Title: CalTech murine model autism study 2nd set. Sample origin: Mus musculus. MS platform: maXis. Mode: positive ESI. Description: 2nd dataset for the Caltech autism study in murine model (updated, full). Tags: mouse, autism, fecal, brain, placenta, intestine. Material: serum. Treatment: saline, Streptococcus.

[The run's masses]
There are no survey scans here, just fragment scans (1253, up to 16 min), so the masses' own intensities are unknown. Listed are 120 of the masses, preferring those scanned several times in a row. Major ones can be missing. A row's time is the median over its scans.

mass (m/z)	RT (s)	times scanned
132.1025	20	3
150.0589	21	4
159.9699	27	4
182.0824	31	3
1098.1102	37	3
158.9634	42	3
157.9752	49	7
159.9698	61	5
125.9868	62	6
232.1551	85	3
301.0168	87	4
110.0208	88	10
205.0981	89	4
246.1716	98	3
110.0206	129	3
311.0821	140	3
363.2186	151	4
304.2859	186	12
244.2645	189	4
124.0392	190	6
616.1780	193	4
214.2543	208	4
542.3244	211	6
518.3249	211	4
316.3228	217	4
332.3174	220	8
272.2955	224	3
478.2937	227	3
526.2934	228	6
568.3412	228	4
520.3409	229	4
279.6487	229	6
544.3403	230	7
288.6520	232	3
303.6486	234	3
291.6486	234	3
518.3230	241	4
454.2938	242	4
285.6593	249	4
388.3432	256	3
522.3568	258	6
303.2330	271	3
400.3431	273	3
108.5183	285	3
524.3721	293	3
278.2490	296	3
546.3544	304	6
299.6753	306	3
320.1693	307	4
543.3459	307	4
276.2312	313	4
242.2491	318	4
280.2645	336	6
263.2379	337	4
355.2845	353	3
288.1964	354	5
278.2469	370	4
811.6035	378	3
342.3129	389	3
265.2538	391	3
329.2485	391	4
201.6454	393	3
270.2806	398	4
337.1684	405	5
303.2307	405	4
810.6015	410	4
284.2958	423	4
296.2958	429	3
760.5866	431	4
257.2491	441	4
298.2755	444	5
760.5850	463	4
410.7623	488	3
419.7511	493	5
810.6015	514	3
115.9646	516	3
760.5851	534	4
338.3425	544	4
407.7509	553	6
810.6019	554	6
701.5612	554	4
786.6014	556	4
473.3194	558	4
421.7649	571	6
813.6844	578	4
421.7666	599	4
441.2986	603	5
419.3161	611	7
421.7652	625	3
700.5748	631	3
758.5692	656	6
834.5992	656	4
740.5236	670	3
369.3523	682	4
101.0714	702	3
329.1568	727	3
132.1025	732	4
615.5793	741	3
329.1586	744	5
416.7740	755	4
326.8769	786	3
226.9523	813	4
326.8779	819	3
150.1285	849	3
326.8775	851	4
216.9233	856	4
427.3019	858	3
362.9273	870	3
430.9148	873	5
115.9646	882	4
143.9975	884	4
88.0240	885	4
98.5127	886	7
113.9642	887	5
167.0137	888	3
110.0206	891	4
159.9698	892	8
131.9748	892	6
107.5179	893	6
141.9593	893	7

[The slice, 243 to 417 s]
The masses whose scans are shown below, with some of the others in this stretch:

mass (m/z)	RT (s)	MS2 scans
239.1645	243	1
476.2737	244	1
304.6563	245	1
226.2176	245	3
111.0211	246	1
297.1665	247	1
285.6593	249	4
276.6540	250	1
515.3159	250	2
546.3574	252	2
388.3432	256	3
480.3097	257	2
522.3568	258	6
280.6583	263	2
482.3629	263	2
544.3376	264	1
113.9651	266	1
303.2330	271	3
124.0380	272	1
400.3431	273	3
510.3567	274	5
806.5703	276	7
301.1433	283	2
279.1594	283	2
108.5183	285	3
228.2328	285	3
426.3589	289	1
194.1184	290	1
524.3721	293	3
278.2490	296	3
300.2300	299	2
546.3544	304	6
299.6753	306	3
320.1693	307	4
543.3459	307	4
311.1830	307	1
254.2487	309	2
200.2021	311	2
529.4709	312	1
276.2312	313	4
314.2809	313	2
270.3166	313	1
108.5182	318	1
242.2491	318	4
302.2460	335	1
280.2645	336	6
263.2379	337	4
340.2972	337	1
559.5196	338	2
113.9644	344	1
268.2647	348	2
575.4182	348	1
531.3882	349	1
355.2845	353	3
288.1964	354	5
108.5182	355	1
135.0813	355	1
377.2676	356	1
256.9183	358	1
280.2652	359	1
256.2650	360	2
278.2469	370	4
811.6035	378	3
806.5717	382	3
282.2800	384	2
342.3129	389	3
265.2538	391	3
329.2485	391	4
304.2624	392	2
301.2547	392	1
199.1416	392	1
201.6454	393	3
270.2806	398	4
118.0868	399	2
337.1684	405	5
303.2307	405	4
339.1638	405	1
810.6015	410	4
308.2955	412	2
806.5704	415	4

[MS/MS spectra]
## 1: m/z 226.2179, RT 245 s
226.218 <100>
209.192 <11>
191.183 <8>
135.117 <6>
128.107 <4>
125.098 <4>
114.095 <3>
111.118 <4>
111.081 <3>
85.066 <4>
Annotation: Ion formula probably C14H28NO+.

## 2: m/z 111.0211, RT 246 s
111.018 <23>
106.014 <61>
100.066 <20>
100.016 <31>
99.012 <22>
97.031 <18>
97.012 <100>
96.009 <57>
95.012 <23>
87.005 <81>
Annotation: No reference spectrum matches. No formula scored well.

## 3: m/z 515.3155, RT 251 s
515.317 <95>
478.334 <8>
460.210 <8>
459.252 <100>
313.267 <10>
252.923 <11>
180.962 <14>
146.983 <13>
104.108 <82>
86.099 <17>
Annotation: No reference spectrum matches. No formula scored well. Neutral losses: C4H8 to 459.252.

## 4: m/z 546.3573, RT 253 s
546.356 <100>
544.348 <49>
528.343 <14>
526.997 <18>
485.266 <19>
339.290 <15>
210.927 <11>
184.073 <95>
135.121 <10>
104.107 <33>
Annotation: Tentatively the lipid LPC 20:3 (C28H52NO7P, [M+H]+). Confidence 0.70.
Fragment ions: 546.356: precursor; 528.343: C28H51NO6P+ loss of H2O; 339.290: C21H39O3+; 184.073: C5H15NO4P+; 104.107: C5H14NO+

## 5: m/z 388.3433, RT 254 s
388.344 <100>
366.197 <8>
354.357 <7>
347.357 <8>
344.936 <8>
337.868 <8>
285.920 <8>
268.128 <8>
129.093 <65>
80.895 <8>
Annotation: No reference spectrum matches. Tentative formulas, best first: C22H46NO4+, score 0.13. Neutral losses: H2S to 354.357.

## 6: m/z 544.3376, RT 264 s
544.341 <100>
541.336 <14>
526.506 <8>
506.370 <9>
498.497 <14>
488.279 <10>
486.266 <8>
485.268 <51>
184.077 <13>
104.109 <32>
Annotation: Probably LPC 18:1, C26H52NO7P, as [M+Na]+.

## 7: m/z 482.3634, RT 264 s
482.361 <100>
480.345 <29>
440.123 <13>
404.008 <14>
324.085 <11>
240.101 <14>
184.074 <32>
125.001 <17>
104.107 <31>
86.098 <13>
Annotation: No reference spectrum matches. Tentative formulas, best first: C24H53NO6P+, score 0.11.

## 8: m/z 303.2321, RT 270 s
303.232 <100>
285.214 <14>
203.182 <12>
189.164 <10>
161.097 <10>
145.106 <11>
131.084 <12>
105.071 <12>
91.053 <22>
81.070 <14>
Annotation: Composition C20H31O2+; not identified further.

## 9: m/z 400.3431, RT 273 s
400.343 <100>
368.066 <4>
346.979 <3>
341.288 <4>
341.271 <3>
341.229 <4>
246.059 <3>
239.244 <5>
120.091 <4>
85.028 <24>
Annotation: Composition C23H46NO4+; not identified further.

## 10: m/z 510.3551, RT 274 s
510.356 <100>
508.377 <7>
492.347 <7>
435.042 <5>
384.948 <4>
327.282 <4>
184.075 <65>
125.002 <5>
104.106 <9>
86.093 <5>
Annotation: Fragments are those of a lysophosphatidylcholine. Mass fits LPC 17:0, C25H52NO7P, as [M+H]+.
Fragment ions: 510.356: precursor; 492.347: C25H51NO6P+ loss of H2O; 104.106: C5H14NO+

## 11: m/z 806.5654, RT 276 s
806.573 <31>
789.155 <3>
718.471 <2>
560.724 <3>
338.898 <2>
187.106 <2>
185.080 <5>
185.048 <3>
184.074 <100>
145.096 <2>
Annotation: Ion C46H81NO8P+, likely [M+H]+ of C46H80NO8P; structure open. Confidence 0.75. Class: Glycerophospholipids.
Fragment ions: 806.573: precursor; 184.074: C5H15NO4P+

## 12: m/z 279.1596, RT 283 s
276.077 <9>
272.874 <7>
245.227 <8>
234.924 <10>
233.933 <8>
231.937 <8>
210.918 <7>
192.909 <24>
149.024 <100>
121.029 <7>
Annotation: Ion C16H23O4+, likely [M+H]+ of C16H22O4; structure open. Confidence 0.79.
Possible structures for C16H22O4 [M+H]+ (probability): Dibutyl phthalate, CCCCOC(=O)c1ccccc1C(=O)OCCCC, p=0.11; Diisobutyl phthalate, CC(C)COC(=O)c1ccccc1C(=O)OCC(C)C, p=0.03; 1-O-ethyl 2-O-(2-ethylbutyl) benzene-1,2-dicarboxylate, CCOC(=O)c1ccccc1C(=O)OCC(CC)CC (in silico), p=0.03; not listed, p=0.83
Fragment ions: 149.024: C8H5O3+; 121.029: C7H5O2+

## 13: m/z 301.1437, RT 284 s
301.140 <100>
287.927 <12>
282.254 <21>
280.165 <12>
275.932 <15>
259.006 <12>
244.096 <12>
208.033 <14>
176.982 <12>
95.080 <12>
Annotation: Elutes with scan 12, and the two masses fit one molecule, C16H22O4, as [M+H]+ there and [M+Na]+ here. So this ion is probably C16H22NaO4+.

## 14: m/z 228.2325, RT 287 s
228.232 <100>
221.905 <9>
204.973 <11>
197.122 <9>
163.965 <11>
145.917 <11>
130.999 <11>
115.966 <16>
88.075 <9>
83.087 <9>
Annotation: Ion formula probably C14H30NO+.

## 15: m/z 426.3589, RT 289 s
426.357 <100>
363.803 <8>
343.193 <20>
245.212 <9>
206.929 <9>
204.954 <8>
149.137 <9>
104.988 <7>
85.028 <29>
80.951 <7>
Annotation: Ion formula probably C25H48NO4+.

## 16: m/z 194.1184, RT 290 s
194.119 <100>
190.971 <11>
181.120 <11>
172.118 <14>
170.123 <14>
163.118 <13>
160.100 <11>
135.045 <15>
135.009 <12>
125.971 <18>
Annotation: Ion formula probably C11H16NO2+. A better scan would help confirm this.

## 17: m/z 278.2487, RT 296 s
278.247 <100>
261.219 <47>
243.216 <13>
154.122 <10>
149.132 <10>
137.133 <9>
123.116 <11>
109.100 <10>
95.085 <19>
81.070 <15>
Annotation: Ion formula probably C18H32NO+.

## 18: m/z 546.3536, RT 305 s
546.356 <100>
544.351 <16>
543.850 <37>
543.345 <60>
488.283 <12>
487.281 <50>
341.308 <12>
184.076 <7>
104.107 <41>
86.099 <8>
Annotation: Composition C26H54NNaO7P+; not identified further.

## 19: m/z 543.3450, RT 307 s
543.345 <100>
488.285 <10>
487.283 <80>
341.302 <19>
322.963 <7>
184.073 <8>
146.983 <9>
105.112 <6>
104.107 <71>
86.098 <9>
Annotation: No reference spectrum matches. No formula scored well. Neutral losses: C4H8 to 487.283.

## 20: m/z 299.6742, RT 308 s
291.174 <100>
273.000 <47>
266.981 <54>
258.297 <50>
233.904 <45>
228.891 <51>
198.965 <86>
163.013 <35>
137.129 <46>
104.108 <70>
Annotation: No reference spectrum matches. No formula scored well.

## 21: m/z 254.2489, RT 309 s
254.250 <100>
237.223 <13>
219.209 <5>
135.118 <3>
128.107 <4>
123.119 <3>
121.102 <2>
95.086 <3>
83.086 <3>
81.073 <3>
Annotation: Composition C16H32NO+; not identified further. Confidence 0.95.
Fragment ions: 254.250: precursor; 237.223: C16H29O+ loss of NH3; 135.118: C10H15+; 128.107: C7H14NO+; 121.102: C9H13+; 95.086: C7H11+; 83.086: C6H11+

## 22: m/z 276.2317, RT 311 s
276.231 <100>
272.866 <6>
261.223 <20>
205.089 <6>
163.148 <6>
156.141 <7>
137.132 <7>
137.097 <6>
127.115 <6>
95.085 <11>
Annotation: Ion formula probably C16H31NNaO+. Another ion of the same compound would help confirm this.

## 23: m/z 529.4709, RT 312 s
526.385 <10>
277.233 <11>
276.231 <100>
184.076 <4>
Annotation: Ion formula probably C32H62N2NaO2+. Another ion of the same compound would help confirm this. Confidence 0.85.

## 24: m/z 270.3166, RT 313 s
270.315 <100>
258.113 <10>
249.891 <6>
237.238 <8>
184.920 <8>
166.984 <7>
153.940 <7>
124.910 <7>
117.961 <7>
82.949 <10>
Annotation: Ion formula probably C18H40N+.

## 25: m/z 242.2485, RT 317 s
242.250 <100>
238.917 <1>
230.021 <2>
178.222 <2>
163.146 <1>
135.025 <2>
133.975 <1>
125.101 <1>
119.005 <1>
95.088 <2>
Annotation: Ion formula probably C15H32NO+. A better scan would help confirm this.

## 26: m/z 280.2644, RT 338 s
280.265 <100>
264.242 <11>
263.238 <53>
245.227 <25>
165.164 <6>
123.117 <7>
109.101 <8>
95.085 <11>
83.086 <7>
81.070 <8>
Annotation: Composition C18H34NO+; not identified further. Confidence 1.00.
Fragment ions: 280.265: precursor; 263.238: C18H31O+ loss of NH3; 245.227: C18H29+ loss of H2O + NH3; 165.164: C12H21+; 123.117: C9H15+; 109.101: C8H13+; 95.085: C7H11+; 83.086: C6H11+; 81.070: C6H9+

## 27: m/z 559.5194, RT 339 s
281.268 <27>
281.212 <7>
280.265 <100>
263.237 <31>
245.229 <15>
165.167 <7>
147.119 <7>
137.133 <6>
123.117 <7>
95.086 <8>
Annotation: Tentatively the lipid FA 18:2 amide (C18H33NO, [2M+H]+). Another ion of the same compound would help confirm this. Confidence 0.65.
Fragment ions: 280.265: C18H34NO+; 263.237: C18H31O+; 245.229: C18H29+; 137.133: C10H17+; 123.117: C9H15+; 95.086: C7H11+

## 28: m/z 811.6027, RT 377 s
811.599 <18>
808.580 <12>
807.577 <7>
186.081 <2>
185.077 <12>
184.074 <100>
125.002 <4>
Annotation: Probably PC 38:4, C46H84NO8P, as [M+H]+. The selected precursor is its M+1 isotope peak. Confidence 0.79.

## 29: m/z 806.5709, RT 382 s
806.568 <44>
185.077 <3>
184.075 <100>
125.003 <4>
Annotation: Ion C46H81NO8P+, likely [M+H]+ of C46H80NO8P; structure open. Confidence 0.92.

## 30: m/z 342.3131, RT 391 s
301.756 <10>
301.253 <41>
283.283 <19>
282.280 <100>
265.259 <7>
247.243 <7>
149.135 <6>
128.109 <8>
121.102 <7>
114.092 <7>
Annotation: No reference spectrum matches. No formula scored well.

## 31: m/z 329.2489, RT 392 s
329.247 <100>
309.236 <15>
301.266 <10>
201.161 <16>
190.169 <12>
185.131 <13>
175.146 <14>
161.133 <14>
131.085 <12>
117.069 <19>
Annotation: Composition C22H33O2+; not identified further.

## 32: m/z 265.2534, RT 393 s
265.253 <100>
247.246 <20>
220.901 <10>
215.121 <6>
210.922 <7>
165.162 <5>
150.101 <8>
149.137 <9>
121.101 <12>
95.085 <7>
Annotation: Composition C18H33O+; not identified further.

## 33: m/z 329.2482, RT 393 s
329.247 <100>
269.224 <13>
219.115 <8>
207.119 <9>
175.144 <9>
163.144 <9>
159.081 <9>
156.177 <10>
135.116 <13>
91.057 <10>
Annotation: Ion formula probably C22H33O2+.

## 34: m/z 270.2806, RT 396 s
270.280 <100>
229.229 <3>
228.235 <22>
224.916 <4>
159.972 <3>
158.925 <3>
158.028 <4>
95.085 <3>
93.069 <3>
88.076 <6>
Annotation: Ion C17H36NO+, likely [M+H]+ of C17H35NO; structure open.

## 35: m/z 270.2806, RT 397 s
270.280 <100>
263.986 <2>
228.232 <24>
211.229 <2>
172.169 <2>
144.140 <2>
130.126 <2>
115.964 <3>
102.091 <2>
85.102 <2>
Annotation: Ion C17H36NO+, likely [M+H]+ of C17H35NO; structure open. Confidence 0.89.
Possible structures for C17H35NO [M+H]+ (probability): N-dodecylpentanamide, CCCCCCCCCCCCNC(=O)CCCC, p=0.11; N-propyltetradecanamide, CCCCCCCCCCCCCC(=O)NCCC, p=0.04; not listed, p=0.85
Fragment ions: 270.280: precursor; 228.232: C14H30NO+ loss of C3H6; 172.169: C10H22NO+ loss of C7H14; 102.091: C5H12NO+; 85.102: C6H13+

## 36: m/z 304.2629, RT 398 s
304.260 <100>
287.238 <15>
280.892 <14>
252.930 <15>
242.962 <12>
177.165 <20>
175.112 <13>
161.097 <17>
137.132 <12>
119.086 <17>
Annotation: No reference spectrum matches. Tentative formulas, best first: C20H34NO+, score 0.71. The first would be C20H33NO as [M+H]+. If C20H34NO+: assigned product ions: 287.238 C20H31O+, 177.165 C13H21+, 175.112 C12H15O+, 161.097 C11H13O+, 137.132 C10H17+, 119.086 C9H11+.

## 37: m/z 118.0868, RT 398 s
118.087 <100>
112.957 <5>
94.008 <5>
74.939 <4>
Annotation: Ion formula probably C5H12NO2+.

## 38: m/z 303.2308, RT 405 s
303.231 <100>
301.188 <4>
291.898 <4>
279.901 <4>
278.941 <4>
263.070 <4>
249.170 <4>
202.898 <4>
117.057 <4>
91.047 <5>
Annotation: Composition C18H32NaO2+; not identified further. Another ion of the same compound would help confirm this.

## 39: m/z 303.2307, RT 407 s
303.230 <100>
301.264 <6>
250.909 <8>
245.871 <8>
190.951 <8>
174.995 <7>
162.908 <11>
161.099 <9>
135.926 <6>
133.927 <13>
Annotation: Composition C18H32NaO2+; not identified further. Another ion of the same compound would help confirm this.

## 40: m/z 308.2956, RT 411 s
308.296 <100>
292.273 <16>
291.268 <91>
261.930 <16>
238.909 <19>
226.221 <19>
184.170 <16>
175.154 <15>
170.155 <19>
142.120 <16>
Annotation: Ion formula probably C20H38NO+.

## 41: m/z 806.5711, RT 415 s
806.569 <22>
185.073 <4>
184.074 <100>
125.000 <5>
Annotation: Ion C46H81NO8P+, likely [M+H]+ of C46H80NO8P; structure open. Confidence 0.95. Class: Glycerophospholipids.
Fragment ions: 806.569: precursor; 184.074: C5H15NO4P+; 125.000: C2H6O4P+

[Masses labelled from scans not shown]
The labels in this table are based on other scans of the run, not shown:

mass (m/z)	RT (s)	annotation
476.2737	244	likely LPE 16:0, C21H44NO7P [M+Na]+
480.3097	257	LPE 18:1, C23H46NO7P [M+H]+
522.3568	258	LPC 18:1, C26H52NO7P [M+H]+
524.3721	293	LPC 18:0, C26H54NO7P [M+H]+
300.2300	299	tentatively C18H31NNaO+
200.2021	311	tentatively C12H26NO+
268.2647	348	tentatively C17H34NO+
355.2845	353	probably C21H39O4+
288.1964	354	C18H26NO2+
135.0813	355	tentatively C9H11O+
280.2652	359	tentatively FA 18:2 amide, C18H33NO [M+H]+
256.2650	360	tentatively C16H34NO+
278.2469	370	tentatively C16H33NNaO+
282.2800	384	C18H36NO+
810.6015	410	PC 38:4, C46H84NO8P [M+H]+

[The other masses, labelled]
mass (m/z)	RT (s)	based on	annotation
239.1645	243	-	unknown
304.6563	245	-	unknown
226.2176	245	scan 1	tentatively C14H28NO+
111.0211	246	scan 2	unknown
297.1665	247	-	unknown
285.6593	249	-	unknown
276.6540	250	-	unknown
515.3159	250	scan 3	unknown
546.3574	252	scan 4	tentatively LPC 20:3, C28H52NO7P [M+H]+
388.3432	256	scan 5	unknown
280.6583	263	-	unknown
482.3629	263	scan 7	unknown
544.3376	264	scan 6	likely LPC 18:1, C26H52NO7P [M+Na]+
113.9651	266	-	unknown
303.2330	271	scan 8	probably C20H31O2+
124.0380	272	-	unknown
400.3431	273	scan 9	probably C23H46NO4+
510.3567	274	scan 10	LPC 17:0, C25H52NO7P [M+H]+
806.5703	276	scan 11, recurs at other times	probably C46H80NO8P [M+H]+ (perhaps background, or a peak's tail)
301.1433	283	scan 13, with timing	probably [M+Na]+ of the molecule that gives 279.1594 (C16H22O4)
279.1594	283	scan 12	probably C16H22O4 [M+H]+
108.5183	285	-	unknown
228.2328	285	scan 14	tentatively C14H30NO+
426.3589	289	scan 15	tentatively C25H48NO4+
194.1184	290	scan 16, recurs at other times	tentatively C11H16NO2+ (perhaps background, or a peak's tail)
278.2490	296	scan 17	tentatively C18H32NO+
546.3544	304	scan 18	probably C26H54NNaO7P+
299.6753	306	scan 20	unknown
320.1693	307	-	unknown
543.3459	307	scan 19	unknown
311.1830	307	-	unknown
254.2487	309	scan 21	C16H32NO+
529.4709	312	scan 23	tentatively C32H62N2NaO2+
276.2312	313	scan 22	tentatively C16H31NNaO+
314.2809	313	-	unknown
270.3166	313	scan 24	tentatively C18H40N+
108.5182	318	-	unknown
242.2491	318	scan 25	tentatively C15H32NO+
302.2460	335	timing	probably [M+Na]+ of the molecule that gives 559.5196 (tentatively FA 18:2 amide)
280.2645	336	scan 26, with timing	probably [M+H]+ of the molecule that gives 559.5196 (tentatively FA 18:2 amide)
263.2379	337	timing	probably [M+H-NH3]+ of the molecule that gives 559.5196 (tentatively FA 18:2 amide)
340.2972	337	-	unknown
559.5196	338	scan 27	tentatively FA 18:2 amide, C18H33NO [2M+H]+
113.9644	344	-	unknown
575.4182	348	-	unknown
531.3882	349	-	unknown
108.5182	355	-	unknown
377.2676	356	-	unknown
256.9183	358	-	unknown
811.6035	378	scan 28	perhaps an isotope peak of C46H85NO8P+
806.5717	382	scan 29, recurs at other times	probably C46H80NO8P [M+H]+ (perhaps background, or a peak's tail)
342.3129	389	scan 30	unknown
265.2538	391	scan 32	probably C18H33O+
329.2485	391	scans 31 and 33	probably C22H33O2+
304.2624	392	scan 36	unknown
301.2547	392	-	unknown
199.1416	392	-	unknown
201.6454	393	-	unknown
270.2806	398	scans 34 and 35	probably C17H35NO [M+H]+
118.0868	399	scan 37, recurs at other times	tentatively C5H12NO2+ (perhaps background, or a peak's tail)
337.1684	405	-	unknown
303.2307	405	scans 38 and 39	probably C18H32NaO2+
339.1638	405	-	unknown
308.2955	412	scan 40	tentatively C20H38NO+
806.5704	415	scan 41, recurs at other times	probably C46H80NO8P [M+H]+ (perhaps background, or a peak's tail)

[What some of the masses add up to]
- At 283 s, 2 masses probably come from one molecule, C16H22O4: 279.1594 [M+H]+ and 301.1433 [M+Na]+.
- At 338 s, 4 masses probably come from one molecule, tentatively FA 18:2 amide (C18H33NO): 559.5196 [2M+H]+, 280.2645 [M+H]+, 302.2460 [M+Na]+ and 263.2379 [M+H-NH3]+.